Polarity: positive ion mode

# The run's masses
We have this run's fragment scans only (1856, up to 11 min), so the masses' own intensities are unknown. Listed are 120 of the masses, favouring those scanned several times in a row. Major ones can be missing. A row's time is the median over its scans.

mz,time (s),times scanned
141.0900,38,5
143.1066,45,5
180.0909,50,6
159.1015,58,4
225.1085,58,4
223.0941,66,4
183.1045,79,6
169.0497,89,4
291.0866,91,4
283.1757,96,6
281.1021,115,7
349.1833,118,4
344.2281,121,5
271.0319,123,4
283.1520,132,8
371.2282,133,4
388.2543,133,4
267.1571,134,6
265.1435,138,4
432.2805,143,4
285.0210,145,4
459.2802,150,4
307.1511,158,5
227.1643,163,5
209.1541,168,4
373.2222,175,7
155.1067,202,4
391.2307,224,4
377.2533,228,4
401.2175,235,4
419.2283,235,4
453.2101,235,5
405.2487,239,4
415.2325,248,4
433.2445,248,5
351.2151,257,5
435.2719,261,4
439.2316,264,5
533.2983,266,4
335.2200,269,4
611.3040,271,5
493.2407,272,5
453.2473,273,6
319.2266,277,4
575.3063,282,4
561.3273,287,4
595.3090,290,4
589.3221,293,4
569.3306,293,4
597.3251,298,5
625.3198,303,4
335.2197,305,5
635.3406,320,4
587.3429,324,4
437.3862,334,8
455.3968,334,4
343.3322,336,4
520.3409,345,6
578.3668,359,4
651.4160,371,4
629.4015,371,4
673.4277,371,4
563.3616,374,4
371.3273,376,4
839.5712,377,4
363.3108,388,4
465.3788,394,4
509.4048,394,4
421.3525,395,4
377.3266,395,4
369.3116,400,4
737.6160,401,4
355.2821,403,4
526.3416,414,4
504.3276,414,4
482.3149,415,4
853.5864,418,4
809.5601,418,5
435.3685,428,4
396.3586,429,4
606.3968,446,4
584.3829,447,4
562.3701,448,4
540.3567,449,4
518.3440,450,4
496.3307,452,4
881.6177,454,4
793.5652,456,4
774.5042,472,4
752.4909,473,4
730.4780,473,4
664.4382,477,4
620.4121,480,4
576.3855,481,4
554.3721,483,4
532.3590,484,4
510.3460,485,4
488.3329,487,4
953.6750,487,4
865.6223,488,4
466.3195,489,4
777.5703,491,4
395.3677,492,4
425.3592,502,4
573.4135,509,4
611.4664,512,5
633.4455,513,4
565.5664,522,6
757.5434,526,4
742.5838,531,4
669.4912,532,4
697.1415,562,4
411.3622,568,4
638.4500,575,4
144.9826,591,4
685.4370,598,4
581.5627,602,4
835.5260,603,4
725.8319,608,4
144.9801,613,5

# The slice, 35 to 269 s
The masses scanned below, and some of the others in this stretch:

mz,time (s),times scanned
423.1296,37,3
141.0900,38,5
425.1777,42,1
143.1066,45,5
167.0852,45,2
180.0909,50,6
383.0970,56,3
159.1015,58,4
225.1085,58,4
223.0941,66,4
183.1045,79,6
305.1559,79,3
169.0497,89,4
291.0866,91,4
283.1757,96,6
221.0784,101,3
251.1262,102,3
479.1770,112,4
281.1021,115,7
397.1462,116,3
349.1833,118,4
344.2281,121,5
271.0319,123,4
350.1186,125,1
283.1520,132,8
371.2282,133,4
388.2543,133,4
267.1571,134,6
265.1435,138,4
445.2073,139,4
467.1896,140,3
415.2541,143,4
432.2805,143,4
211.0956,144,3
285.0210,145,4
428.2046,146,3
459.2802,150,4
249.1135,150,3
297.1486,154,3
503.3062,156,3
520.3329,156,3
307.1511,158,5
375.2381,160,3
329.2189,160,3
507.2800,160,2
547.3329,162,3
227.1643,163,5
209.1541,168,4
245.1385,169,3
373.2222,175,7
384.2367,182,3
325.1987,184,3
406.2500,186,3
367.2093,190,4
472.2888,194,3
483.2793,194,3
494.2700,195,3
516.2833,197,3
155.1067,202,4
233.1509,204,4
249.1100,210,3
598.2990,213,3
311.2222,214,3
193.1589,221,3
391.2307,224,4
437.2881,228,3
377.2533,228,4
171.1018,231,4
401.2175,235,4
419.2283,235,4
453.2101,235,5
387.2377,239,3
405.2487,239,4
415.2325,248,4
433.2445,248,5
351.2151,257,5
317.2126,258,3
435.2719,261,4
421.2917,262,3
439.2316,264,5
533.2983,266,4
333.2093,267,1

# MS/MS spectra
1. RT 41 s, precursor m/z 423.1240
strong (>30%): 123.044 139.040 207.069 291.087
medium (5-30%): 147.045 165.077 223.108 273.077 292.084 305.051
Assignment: Tentative composition C18H24NaO10+. A better scan would help confirm this. Estimated probability 0.64.
Peak formulas, by exact mass:
  m/z 123.044 C7H7O2+
  m/z 139.040 C7H7O3+
  m/z 147.045 C9H7O2+
  m/z 165.077 C6H13O5+
  m/z 273.077 C15H13O5+
  m/z 291.087 C15H15O6+
  m/z 305.051 C11H13O10+

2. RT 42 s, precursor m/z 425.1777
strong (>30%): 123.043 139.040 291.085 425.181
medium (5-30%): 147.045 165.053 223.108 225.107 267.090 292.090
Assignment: Tentative composition C19H30NaO9+. This ion alone may not settle the call. Estimated probability 0.70.
Peak formulas, by exact mass:
  m/z 123.043 C7H7O2+
  m/z 147.045 C9H7O2+
  m/z 165.053 C7H10NaO3+
  m/z 291.085 C13H16NaO6+
  m/z 425.181 C19H30NaO9+ precursor

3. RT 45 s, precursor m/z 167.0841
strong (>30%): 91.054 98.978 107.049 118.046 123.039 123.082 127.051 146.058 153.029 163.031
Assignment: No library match. Formula: undetermined. Fragments with one fitting formula: 91.054 C7H7+. Commonly read as 91.054 (benzyl or tropylium), though other structures fit.

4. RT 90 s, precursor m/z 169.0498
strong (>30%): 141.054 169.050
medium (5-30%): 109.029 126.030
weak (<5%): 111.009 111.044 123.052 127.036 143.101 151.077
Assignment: C8H9O4+; most likely C8H8O4 as [M+H]+. No structure assigned. Estimated probability 0.96.
Peak formulas, by exact mass:
  m/z 109.029 C6H5O2+ (loss of C2H4O2)
  m/z 111.044 C6H7O2+ (loss of C2H2O2)
  m/z 141.054 C7H9O3+ (loss of CO)
  m/z 169.050 C8H9O4+ precursor
Structure candidates for C8H8O4 [M+H]+, most likely first:
  (4-hydroxy-3-methoxyphenyl) formate, COc1cc(OC=O)ccc1O (11%)
  2,6-Dimethoxyquinone, COC1=CC(=O)C=C(OC)C1=O (9%)
  3,5-dihydroxy-4-methoxybenzaldehyde, COc1c(O)cc(C=O)cc1O (8%)
  none of these (72%)

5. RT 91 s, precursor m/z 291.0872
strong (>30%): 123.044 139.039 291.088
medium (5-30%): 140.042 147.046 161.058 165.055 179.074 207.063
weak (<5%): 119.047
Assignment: C15H14O6, seen as [M+H]+. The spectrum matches epicatechin, Oc1cc(O)c2c(c1)OC(c1ccc(O)c(O)c1)C(O)C2 (MSI level 2). Ambiguous: 3`,4,4`,5,7-Pentahydroxyflavan (Oc1cc(O)c2c(c1)OC(c1ccc(O)c(O)c1)CC2O) fits too. Belongs to Flavonoids.
Peak formulas, by exact mass:
  m/z 123.044 C7H7O2+
  m/z 139.039 C7H7O3+
  m/z 165.055 C9H9O3+
  m/z 291.088 C15H15O6+ precursor

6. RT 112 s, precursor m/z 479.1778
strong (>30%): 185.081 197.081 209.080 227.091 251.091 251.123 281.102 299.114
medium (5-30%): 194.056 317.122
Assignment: Formula C20H30O13, ion [M+H]+. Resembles Kelampayoside A (c1c(OC2OC(COC3OCC(O)(CO)C3O)C(O)C(O)C2O)cc(OC)c(OC)c1OC) but not peak for peak; possibly an isomer. The isomer 2-[(3,4,5-trihydroxyoxan-2-yl)oxymethyl]-6-(3,4,5-trimethoxyphenoxy)oxane-3,4,5-triol (COc1cc(OC2OC(COC3OCC(O)C(O)C3O)C(O)C(O)C2O)cc(OC)c1OC) fits about as well.
Peak formulas, by exact mass:
  m/z 185.081 C9H13O4+
  m/z 197.081 C10H13O4+
  m/z 227.091 C11H15O5+
  m/z 251.091 C13H15O5+
  m/z 281.102 C14H17O6+
  m/z 299.114 C14H19O7+

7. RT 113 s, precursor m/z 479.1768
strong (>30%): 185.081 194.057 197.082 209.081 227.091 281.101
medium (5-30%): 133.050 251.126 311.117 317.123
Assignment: Tentative: Kelampayoside A (C20H30O13, [M+H]+), O(CC1OC(Oc2cc(OC)c(OC)c(OC)c2)C(O)C(O)C1O)C1OCC(O)(CO)C1O, or a close isomer. Ambiguous: 2-[(3,4,5-trihydroxyoxan-2-yl)oxymethyl]-6-(3,4,5-trimethoxyphenoxy)oxane-3,4,5-triol (COc1cc(OC2OC(COC3OCC(O)C(O)C3O)C(O)C(O)C2O)cc(OC)c1OC) fits too.
Peak formulas, by exact mass:
  m/z 133.050 C5H9O4+
  m/z 185.081 C9H13O4+
  m/z 194.057 C10H10O4+•
  m/z 209.081 C11H13O4+
  m/z 227.091 C11H15O5+
  m/z 281.101 C14H17O6+

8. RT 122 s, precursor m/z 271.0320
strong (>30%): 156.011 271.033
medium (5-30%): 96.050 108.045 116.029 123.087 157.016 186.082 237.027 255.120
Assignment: [M+H]+ of C9H10N4O2S2: sulfamethizole, Cc1nnc(NS(=O)(=O)c2ccc(N)cc2)s1. Estimated probability 1.00. Likely class: Benzene and substituted derivatives.
Peak formulas, by exact mass:
  m/z 108.045 C6H6NO+
  m/z 156.011 C6H6NO2S+ (piece *S(=O)(=O)c1ccc(N)cc1)
  m/z 271.033 C9H11N4O2S2+ precursor
Structure candidates for C9H10N4O2S2 [M+H]+, most likely first:
  sulfamethizole, Cc1nnc(NS(=O)(=O)c2ccc(N)cc2)s1 (100%)
  none of these (0%)

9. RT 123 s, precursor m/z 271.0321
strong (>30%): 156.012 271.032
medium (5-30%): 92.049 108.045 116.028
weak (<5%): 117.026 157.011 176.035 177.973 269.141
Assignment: [M+H]+ of C9H10N4O2S2: sulfamethizole, Cc1nnc(NS(=O)(=O)c2ccc(N)cc2)s1. Estimated probability 0.90.
Peak formulas, by exact mass:
  m/z 92.049 C6H6N+ (piece *c1ccc(N)cc1)
  m/z 108.045 C6H6NO+
  m/z 116.028 C3H6N3S+
  m/z 156.012 C6H6NO2S+ (piece *S(=O)(=O)c1ccc(N)cc1)
  m/z 271.032 C9H11N4O2S2+ precursor
Structure candidates for C9H10N4O2S2 [M+H]+, most likely first:
  sulfamethizole, Cc1nnc(NS(=O)(=O)c2ccc(N)cc2)s1 (90%)
  none of these (10%)

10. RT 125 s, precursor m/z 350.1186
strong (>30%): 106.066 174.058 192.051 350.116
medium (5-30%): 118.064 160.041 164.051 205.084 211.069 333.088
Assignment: Tentatively Ampicillin, CC1(C)SC2C(NC(=O)C(N)c3ccccc3)C(=O)N2C1C(=O)O or a related isomer (C16H19N3O4S, [M+H]+). A better scan would help confirm this. Estimated probability 0.57.
Peak formulas, by exact mass:
  m/z 106.066 C7H8N+
  m/z 174.058 C7H12NO2S+
  m/z 205.084 C10H11N3O2+•
  m/z 350.116 C16H20N3O4S+ precursor

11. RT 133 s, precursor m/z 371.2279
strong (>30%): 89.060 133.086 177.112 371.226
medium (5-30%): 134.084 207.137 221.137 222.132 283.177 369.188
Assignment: Composition C16H35O9+; not identified further. Estimated probability 0.99.
Peak formulas, by exact mass:
  m/z 89.060 C4H9O2+
  m/z 133.086 C6H13O3+
  m/z 177.112 C8H17O4+
  m/z 371.226 C16H35O9+ precursor

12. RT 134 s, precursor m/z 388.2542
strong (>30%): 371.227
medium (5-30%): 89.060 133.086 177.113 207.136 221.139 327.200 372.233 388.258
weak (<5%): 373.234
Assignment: Likely Octaethylene glycol, OCCOCCOCCOCCOCCOCCOCCOCCO (C16H34O9, [M+NH4]+). Estimated probability 0.85. Likely class: Organooxygen compounds.
Peak formulas, by exact mass:
  m/z 89.060 C4H9O2+ (piece *CCOCCO)
  m/z 133.086 C6H13O3+ (piece *CCOCCOCCO)
  m/z 177.113 C8H17O4+ (piece *CCOCCOCCOCCO)
  m/z 371.227 C16H35O9+ (loss of NH3)
  m/z 388.258 C16H38NO9+ precursor
Structure candidates for C16H34O9 [M+NH4]+, most likely first:
  Octaethylene glycol, OCCOCCOCCOCCOCCOCCOCCOCCO (85%)
  none of these (15%)

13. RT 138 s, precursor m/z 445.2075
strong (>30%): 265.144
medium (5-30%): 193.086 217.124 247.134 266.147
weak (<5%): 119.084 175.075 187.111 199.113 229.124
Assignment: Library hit: C(O)C1OC(OC2CC3(C)COC(C)(C2)C3(O)C=CC(C)=CC(=O)O)C(O)C(O)C1O; C21H32O10; [M+H]+. A positional isomer or stereoisomer could give the same spectrum.
Peak formulas, by exact mass:
  m/z 175.075 C11H11O2+
  m/z 187.111 C13H15O+
  m/z 193.086 C11H13O3+
  m/z 199.113 C14H15O+
  m/z 247.134 C15H19O3+
  m/z 265.144 C15H21O4+

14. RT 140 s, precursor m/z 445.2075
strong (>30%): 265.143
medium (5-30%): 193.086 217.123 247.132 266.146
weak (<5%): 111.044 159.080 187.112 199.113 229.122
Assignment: [M+H]+ of C21H32O10; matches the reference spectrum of CC(C=CC1(O)C2(C)COC1(C)CC(OC1OC(CO)C(O)C(O)C1O)C2)=CC(=O)O. No standard was run, so an isomer is possible. Compound class: Lipids and lipid-like molecules > Prenol lipids.
Peak formulas, by exact mass:
  m/z 111.044 C6H7O2+
  m/z 187.112 C13H15O+
  m/z 193.086 C11H13O3+
  m/z 217.123 C14H17O2+
  m/z 229.122 C15H17O2+
  m/z 247.132 C15H19O3+
  m/z 265.143 C15H21O4+

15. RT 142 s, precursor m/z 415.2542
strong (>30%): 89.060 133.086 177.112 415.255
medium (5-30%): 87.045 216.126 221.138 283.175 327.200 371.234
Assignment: Formula C18H38O10, ion [M+H]+. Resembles Nonaethylene glycol (OCCOCCOCCOCCOCCOCCOCCOCCOCCO) but not peak for peak; possibly an isomer.
Peak formulas, by exact mass:
  m/z 89.060 C4H9O2+
  m/z 133.086 C6H13O3+
  m/z 177.112 C8H17O4+
  m/z 221.138 C10H21O5+
  m/z 283.175 C12H27O7+
  m/z 327.200 C14H31O8+ (loss of C4H8O2)
  m/z 415.255 C18H39O10+ precursor

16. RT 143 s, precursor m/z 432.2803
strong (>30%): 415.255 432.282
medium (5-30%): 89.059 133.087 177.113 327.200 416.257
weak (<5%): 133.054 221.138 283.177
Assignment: Comes out with scan 15, and together they fit one molecule, C18H38O10, as [M+H]+ there and [M+NH4]+ here. Likely Nonaethylene glycol, OCCOCCOCCOCCOCCOCCOCCOCCOCCO (C18H38O10, [M+NH4]+). Estimated probability 0.85. Likely class: Organooxygen compounds.
Peak formulas, by exact mass:
  m/z 89.059 C4H9O2+ (piece *CCOCCO)
  m/z 133.087 C6H13O3+ (piece *CCOCCOCCO)
  m/z 177.113 C8H17O4+ (piece *CCOCCOCCOCCO)
  m/z 415.255 C18H39O10+ (loss of NH3)
  m/z 432.282 C18H42NO10+ precursor
Structure candidates for C18H38O10 [M+NH4]+, most likely first:
  Nonaethylene glycol, OCCOCCOCCOCCOCCOCCOCCOCCOCCO (85%)
  none of these (15%)

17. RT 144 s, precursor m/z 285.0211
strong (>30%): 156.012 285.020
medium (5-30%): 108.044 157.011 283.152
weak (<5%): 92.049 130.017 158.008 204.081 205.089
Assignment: [M+H]+ of Sulfachloropyridazine (C10H9ClN4O2S); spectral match. Nc1ccc(S(=O)(=O)Nc2ccc(Cl)nn2)cc1 Alternative with the same formula: Sulfaclozine (Nc1ccc(S(=O)(=O)Nc2cncc(Cl)n2)cc1). (Benzene and substituted derivatives).
Peak formulas, by exact mass:
  m/z 92.049 C6H6N+
  m/z 108.044 C6H6NO+
  m/z 130.017 C4H5ClN3+
  m/z 156.012 C6H6NO2S+
  m/z 285.020 C10H10ClN4O2S+ precursor

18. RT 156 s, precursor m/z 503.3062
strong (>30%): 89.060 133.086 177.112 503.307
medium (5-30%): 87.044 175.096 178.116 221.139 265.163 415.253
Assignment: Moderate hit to undecaethylene glycol, O(CCO)CCOCCOCCOCCOCCOCCOCCOCCOCCOCCO; C22H46O12 as [M+H]+. The formula is firmer than the structure. Class: Organic oxygen compounds > Organooxygen compounds.
Peak formulas, by exact mass:
  m/z 87.044 C4H7O2+
  m/z 89.060 C4H9O2+
  m/z 133.086 C6H13O3+
  m/z 175.096 C8H15O4+
  m/z 177.112 C8H17O4+
  m/z 221.139 C10H21O5+
  m/z 503.307 C22H47O12+ precursor

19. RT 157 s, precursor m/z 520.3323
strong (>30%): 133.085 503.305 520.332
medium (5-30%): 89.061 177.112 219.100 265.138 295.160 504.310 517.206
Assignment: Elutes with scan 18, and together they fit one molecule, C22H46O12, as [M+H]+ there and [M+NH4]+ here. Likely undecaethylene glycol, OCCOCCOCCOCCOCCOCCOCCOCCOCCOCCOCCO (C22H46O12, [M+NH4]+). Estimated probability 0.71. Likely class: Organooxygen compounds. A better scan would help confirm this.
Peak formulas, by exact mass:
  m/z 89.061 C4H9O2+ (piece *CCOCCO)
  m/z 133.085 C6H13O3+ (piece *CCOCCOCCO)
  m/z 177.112 C8H17O4+ (piece *CCOCCOCCOCCO)
  m/z 503.305 C22H47O12+ (loss of NH3)
  m/z 520.332 C22H50NO12+ precursor
Structure candidates for C22H46O12 [M+NH4]+, most likely first:
  undecaethylene glycol, OCCOCCOCCOCCOCCOCCOCCOCCOCCOCCOCCO (71%)
  none of these (29%)

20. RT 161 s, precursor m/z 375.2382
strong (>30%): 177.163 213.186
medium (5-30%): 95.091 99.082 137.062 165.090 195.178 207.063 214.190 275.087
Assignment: C19H35O7+; most likely C19H34O7 as [M+H]+. No structure assigned. Estimated probability 0.97.
Peak formulas, by exact mass:
  m/z 165.090 C10H13O2+
  m/z 177.163 C13H21+
  m/z 213.186 C13H25O2+
Structure candidates, most likely first:
  CC1=C(CCC(C)OC2OC(CO)C(O)C(O)C2O)C(C)(C)CC(O)C1 as [M+H]+ (21%)
  CC(CCC1C(C)CC(=O)CC1(C)C)OC1OC(CO)C(O)C(O)C1O as [M+H]+ (7%)
  Tsangane L 3-glucoside, CC1=C(CCC(C)O)C(C)(C)CC(OC2OC(CO)C(O)C(O)C2O)C1 as [M+H]+ (6%)
  CC(CCC1(O)C(C)CC(O)CC1(C)C)OC1OC(CO)C(O)C(O)C1O as [M+H-H2O]+ (4%)
  none of these (62%)

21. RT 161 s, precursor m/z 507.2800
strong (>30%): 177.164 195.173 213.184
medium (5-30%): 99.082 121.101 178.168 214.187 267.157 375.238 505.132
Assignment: C24H43O11+; most likely C24H42O11 as [M+H]+. No structure assigned. Estimated probability 0.91.
Peak formulas, by exact mass:
  m/z 121.101 C9H13+
  m/z 177.164 C13H21+
  m/z 213.184 C13H25O2+
  m/z 375.238 C19H35O7+

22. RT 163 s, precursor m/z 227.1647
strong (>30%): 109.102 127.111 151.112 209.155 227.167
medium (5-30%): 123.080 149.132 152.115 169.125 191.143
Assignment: Composition C13H23O3+; not identified further. Estimated probability 1.00.
Peak formulas, by exact mass:
  m/z 123.080 C8H11O+
  m/z 127.111 C8H15O+
  m/z 149.132 C11H17+ (loss of C2H6O3)
  m/z 151.112 C10H15O+ (loss of C3H8O2)
  m/z 191.143 C13H19O+ (loss of 2 H2O)
  m/z 209.155 C13H21O2+ (loss of H2O)
  m/z 227.167 C13H23O3+ precursor

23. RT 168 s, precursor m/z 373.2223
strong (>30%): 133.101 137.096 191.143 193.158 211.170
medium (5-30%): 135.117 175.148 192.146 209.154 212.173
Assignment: C19H33O7+; most likely C19H32O7 as [M+H]+. No structure assigned. Estimated probability 1.00.
Peak formulas, by exact mass:
  m/z 133.101 C10H13+
  m/z 135.117 C10H15+
  m/z 137.096 C9H13O+
  m/z 175.148 C13H19+
  m/z 191.143 C13H19O+
  m/z 193.158 C13H21O+
  m/z 209.154 C13H21O2+
  m/z 211.170 C13H23O2+

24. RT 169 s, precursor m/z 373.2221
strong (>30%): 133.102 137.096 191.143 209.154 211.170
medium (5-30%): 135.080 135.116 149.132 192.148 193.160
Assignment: C19H33O7+; most likely C19H32O7 as [M+H]+. No structure assigned. Estimated probability 0.99.
Peak formulas, by exact mass:
  m/z 133.102 C10H13+
  m/z 135.080 C9H11O+
  m/z 137.096 C9H13O+
  m/z 149.132 C11H17+
  m/z 191.143 C13H19O+
  m/z 193.160 C13H21O+
  m/z 209.154 C13H21O2+
  m/z 211.170 C13H23O2+

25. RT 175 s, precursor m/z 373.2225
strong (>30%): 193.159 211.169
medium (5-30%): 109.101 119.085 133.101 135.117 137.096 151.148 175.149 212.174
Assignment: Composition C19H33O7+; not identified further. Estimated probability 1.00.
Peak formulas, by exact mass:
  m/z 109.101 C8H13+
  m/z 119.085 C9H11+
  m/z 133.101 C10H13+
  m/z 135.117 C10H15+
  m/z 137.096 C9H13O+
  m/z 151.148 C11H19+
  m/z 175.149 C13H19+
  m/z 193.159 C13H21O+
  m/z 211.169 C13H23O2+

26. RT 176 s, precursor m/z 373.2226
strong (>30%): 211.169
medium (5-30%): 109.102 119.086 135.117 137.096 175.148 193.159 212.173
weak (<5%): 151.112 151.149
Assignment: Composition C19H33O7+; not identified further. Estimated probability 1.00. Likely class: Fatty Acyls.
Peak formulas, by exact mass:
  m/z 109.102 C8H13+
  m/z 119.086 C9H11+
  m/z 135.117 C10H15+
  m/z 137.096 C9H13O+
  m/z 175.148 C13H19+
  m/z 193.159 C13H21O+
  m/z 211.169 C13H23O2+

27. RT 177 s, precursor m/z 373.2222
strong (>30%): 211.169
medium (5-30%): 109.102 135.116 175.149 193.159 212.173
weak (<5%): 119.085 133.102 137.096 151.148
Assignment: Composition C19H33O7+; not identified further. Estimated probability 1.00. Likely class: Fatty Acyls.
Peak formulas, by exact mass:
  m/z 109.102 C8H13+
  m/z 119.085 C9H11+
  m/z 135.116 C10H15+
  m/z 175.149 C13H19+
  m/z 193.159 C13H21O+
  m/z 211.169 C13H23O2+

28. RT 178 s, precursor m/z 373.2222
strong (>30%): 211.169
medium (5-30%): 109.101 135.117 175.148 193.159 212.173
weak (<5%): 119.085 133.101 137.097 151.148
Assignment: Composition C19H33O7+; not identified further. Estimated probability 1.00. Likely class: Fatty Acyls.
Peak formulas, by exact mass:
  m/z 109.101 C8H13+
  m/z 135.117 C10H15+
  m/z 175.148 C13H19+
  m/z 193.159 C13H21O+
  m/z 211.169 C13H23O2+

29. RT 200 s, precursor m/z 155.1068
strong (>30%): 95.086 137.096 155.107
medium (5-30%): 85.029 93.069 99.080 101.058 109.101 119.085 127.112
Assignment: Composition C9H15O2+; not identified further. Estimated probability 1.00.
Peak formulas, by exact mass:
  m/z 85.029 C4H5O2+ (loss of C5H10)
  m/z 93.069 C7H9+ (loss of C2H6O2)
  m/z 95.086 C7H11+ (loss of C2H4O2)
  m/z 99.080 C6H11O+ (loss of C3H4O)
  m/z 109.101 C8H13+ (loss of CH2O2)
  m/z 119.085 C9H11+ (loss of 2 H2O)
  m/z 127.112 C8H15O+ (loss of CO)
  m/z 137.096 C9H13O+ (loss of H2O)
  m/z 155.107 C9H15O2+ precursor

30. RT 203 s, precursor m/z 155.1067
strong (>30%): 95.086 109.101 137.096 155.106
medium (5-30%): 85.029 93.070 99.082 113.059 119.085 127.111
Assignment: Composition C9H15O2+; not identified further. Estimated probability 1.00.
Peak formulas, by exact mass:
  m/z 85.029 C4H5O2+ (loss of C5H10)
  m/z 93.070 C7H9+ (loss of C2H6O2)
  m/z 95.086 C7H11+ (loss of C2H4O2)
  m/z 109.101 C8H13+ (loss of CH2O2)
  m/z 113.059 C6H9O2+ (loss of C3H6)
  m/z 119.085 C9H11+ (loss of 2 H2O)
  m/z 127.111 C8H15O+ (loss of CO)
  m/z 137.096 C9H13O+ (loss of H2O)
  m/z 155.106 C9H15O2+ precursor

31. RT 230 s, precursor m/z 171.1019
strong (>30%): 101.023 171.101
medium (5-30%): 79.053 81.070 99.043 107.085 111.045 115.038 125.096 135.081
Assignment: Composition C9H15O3+; not identified further. Estimated probability 1.00.
Peak formulas, by exact mass:
  m/z 81.070 C6H9+ (loss of C3H6O3)
  m/z 99.043 C5H7O2+ (loss of C4H8O)
  m/z 101.023 C4H5O3+ (loss of C5H10)
  m/z 107.085 C8H11+ (loss of CH2O2 + H2O)
  m/z 111.045 C6H7O2+ (loss of C3H8O)
  m/z 115.038 C5H7O3+ (loss of C4H8)
  m/z 125.096 C8H13O+ (loss of CH2O2)
  m/z 135.081 C9H11O+ (loss of 2 H2O)
  m/z 171.101 C9H15O3+ precursor

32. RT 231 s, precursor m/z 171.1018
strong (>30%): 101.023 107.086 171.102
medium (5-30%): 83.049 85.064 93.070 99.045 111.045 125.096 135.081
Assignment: Composition C9H15O3+; not identified further. Estimated probability 1.00.
Peak formulas, by exact mass:
  m/z 83.049 C5H7O+ (loss of C4H8O2)
  m/z 85.064 C5H9O+ (loss of C4H6O2)
  m/z 93.070 C7H9+ (loss of C2H6O3)
  m/z 99.045 C5H7O2+ (loss of C4H8O)
  m/z 101.023 C4H5O3+ (loss of C5H10)
  m/z 107.086 C8H11+ (loss of CH2O2 + H2O)
  m/z 111.045 C6H7O2+ (loss of C3H8O)
  m/z 125.096 C8H13O+ (loss of CH2O2)
  m/z 135.081 C9H11O+ (loss of 2 H2O)
  m/z 171.102 C9H15O3+ precursor

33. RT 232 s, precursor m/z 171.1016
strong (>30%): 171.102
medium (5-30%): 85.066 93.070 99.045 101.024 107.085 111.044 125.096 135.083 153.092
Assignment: Composition C9H15O3+; not identified further. Estimated probability 1.00.
Peak formulas, by exact mass:
  m/z 85.066 C5H9O+ (loss of C4H6O2)
  m/z 93.070 C7H9+ (loss of C2H6O3)
  m/z 99.045 C5H7O2+ (loss of C4H8O)
  m/z 101.024 C4H5O3+ (loss of C5H10)
  m/z 107.085 C8H11+ (loss of CH2O2 + H2O)
  m/z 111.044 C6H7O2+ (loss of C3H8O)
  m/z 125.096 C8H13O+ (loss of CH2O2)
  m/z 153.092 C9H13O2+ (loss of H2O)
  m/z 171.102 C9H15O3+ precursor

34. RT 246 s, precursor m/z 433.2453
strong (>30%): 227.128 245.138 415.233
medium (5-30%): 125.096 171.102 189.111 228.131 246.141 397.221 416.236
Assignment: Tentative composition C21H37O9+.
Peak formulas, by exact mass:
  m/z 125.096 C8H13O+
  m/z 171.102 C9H15O3+
  m/z 189.111 C9H17O4+
  m/z 227.128 C12H19O4+
  m/z 245.138 C12H21O5+
  m/z 397.221 C21H33O7+ (loss of 2 H2O)
  m/z 415.233 C21H35O8+ (loss of H2O)

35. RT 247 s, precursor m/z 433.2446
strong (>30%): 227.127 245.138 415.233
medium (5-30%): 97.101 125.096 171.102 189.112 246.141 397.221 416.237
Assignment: Tentative composition C21H37O9+.
Peak formulas, by exact mass:
  m/z 97.101 C7H13+
  m/z 125.096 C8H13O+
  m/z 171.102 C9H15O3+
  m/z 189.112 C9H17O4+
  m/z 227.127 C12H19O4+
  m/z 245.138 C12H21O5+
  m/z 397.221 C21H33O7+ (loss of 2 H2O)
  m/z 415.233 C21H35O8+ (loss of H2O)

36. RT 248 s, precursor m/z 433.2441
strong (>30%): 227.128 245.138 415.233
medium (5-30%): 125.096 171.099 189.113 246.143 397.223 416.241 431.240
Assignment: Tentative composition C21H37O9+.
Peak formulas, by exact mass:
  m/z 125.096 C8H13O+
  m/z 227.128 C12H19O4+
  m/z 245.138 C12H21O5+
  m/z 397.223 C21H33O7+ (loss of 2 H2O)
  m/z 415.233 C21H35O8+ (loss of H2O)

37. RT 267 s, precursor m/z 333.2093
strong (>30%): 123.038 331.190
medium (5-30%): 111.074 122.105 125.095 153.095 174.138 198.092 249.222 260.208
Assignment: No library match. Formula: undetermined.

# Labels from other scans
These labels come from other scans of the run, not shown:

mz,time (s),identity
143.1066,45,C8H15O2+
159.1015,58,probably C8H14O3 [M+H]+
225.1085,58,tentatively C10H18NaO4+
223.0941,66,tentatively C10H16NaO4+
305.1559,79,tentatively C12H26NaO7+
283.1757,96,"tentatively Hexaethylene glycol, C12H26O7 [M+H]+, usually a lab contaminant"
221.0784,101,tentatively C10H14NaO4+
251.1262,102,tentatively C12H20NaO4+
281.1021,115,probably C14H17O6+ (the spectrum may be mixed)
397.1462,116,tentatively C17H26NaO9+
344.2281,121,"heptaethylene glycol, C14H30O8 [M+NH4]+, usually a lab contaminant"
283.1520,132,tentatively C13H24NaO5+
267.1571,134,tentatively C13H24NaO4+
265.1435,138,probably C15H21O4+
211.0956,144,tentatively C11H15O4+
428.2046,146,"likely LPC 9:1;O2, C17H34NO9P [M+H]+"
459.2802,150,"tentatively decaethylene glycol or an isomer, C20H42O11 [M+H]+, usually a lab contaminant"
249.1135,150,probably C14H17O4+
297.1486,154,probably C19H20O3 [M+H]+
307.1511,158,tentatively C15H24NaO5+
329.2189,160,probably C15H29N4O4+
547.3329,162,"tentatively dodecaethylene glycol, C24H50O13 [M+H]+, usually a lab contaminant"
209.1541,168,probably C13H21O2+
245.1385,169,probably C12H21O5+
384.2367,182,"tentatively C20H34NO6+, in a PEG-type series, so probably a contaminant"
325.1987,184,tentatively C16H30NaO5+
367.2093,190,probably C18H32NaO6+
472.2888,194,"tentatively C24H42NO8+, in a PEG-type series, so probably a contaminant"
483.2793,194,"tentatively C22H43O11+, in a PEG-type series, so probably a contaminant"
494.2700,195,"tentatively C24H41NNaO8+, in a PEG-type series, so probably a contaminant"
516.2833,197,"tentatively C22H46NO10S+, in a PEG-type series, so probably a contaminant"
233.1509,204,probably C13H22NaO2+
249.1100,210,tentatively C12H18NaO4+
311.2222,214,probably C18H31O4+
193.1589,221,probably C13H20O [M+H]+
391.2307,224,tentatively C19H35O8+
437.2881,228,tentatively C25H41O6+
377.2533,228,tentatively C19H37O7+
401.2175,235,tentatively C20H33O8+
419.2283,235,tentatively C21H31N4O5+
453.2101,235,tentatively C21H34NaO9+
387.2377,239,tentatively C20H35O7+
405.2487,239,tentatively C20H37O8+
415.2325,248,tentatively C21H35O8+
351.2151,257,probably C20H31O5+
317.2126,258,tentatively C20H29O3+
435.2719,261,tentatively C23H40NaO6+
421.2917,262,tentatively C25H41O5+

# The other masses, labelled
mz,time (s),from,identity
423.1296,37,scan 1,tentatively C18H24NaO10+
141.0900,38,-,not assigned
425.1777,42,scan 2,tentatively C19H30NaO9+
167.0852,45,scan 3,not assigned
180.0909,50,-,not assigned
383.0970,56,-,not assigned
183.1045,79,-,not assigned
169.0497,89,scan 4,probably C8H8O4 [M+H]+
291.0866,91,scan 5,"putatively epicatechin or an isomer, C15H14O6 [M+H]+"
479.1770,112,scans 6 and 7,"tentatively Kelampayoside A or an isomer, C20H30O13 [M+H]+"
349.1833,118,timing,"probably [M+Na]+ of the molecule that gives 344.2281 (heptaethylene glycol), usually a lab contaminant"
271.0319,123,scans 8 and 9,"sulfamethizole, C9H10N4O2S2 [M+H]+, often an added standard"
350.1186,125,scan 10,"tentatively Ampicillin or an isomer, C16H19N3O4S [M+H]+"
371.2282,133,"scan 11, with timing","probably [M+H]+ of the molecule that gives 388.2543 (likely Octaethylene glycol), usually a lab contaminant"
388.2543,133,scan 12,"likely Octaethylene glycol, C16H34O9 [M+NH4]+, usually a lab contaminant"
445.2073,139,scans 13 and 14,"putatively CC(C=CC1(O)C2(C)COC1(C)CC(OC1OC(CO)C(O)C(O)C1O)C2)=CC(=O)O or an isomer, C21H32O10 [M+H]+"
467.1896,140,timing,probably [M+Na]+ of the molecule that gives 445.2073 (C21H32O10)
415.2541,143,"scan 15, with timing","probably [M+H]+ of the molecule that gives 432.2805 (likely Nonaethylene glycol), usually a lab contaminant"
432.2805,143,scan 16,"likely Nonaethylene glycol, C18H38O10 [M+NH4]+, usually a lab contaminant"
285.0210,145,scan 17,"putatively Sulfachloropyridazine or an isomer, C10H9ClN4O2S [M+H]+, often an added standard"
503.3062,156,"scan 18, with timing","probably [M+H]+ of the molecule that gives 520.3329 (likely undecaethylene glycol), usually a lab contaminant"
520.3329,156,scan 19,"likely undecaethylene glycol, C22H46O12 [M+NH4]+, usually a lab contaminant"
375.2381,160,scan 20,probably C19H34O7 [M+H]+
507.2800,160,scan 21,probably C24H42O11 [M+H]+
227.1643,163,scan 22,C13H23O3+
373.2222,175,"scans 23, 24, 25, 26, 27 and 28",probably C19H32O7 [M+H]+
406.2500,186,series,"probably a PEG-type polymer or detergent, in a series 44.026 Da apart in neutral mass"
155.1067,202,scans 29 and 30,C9H15O2+
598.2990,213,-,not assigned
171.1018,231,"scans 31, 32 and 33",C9H15O3+
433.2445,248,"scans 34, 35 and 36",tentatively C21H37O9+
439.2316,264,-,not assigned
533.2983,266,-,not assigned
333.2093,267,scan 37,not assigned

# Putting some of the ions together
- At 121 s, 2 masses probably come from one molecule, heptaethylene glycol (C14H30O8), usually a lab contaminant: 344.2281 [M+NH4]+ and 349.1833 [M+Na]+.
- At 133 s, 2 masses probably come from one molecule, likely Octaethylene glycol (C16H34O9), usually a lab contaminant: 388.2543 [M+NH4]+ and 371.2282 [M+H]+.
- At 139 s, 2 masses probably come from one molecule, putatively CC(C=CC1(O)C2(C)COC1(C)CC(OC1OC(CO)C(O)C(O)C1O)C2)=CC(=O)O or an isomer (C21H32O10): 445.2073 [M+H]+ and 467.1896 [M+Na]+.
- At 143 s, 2 masses probably come from one molecule, likely Nonaethylene glycol (C18H38O10), usually a lab contaminant: 432.2805 [M+NH4]+ and 415.2541 [M+H]+.
- At 156 s, 2 masses probably come from one molecule, likely undecaethylene glycol (C22H46O12), usually a lab contaminant: 520.3329 [M+NH4]+ and 503.3062 [M+H]+.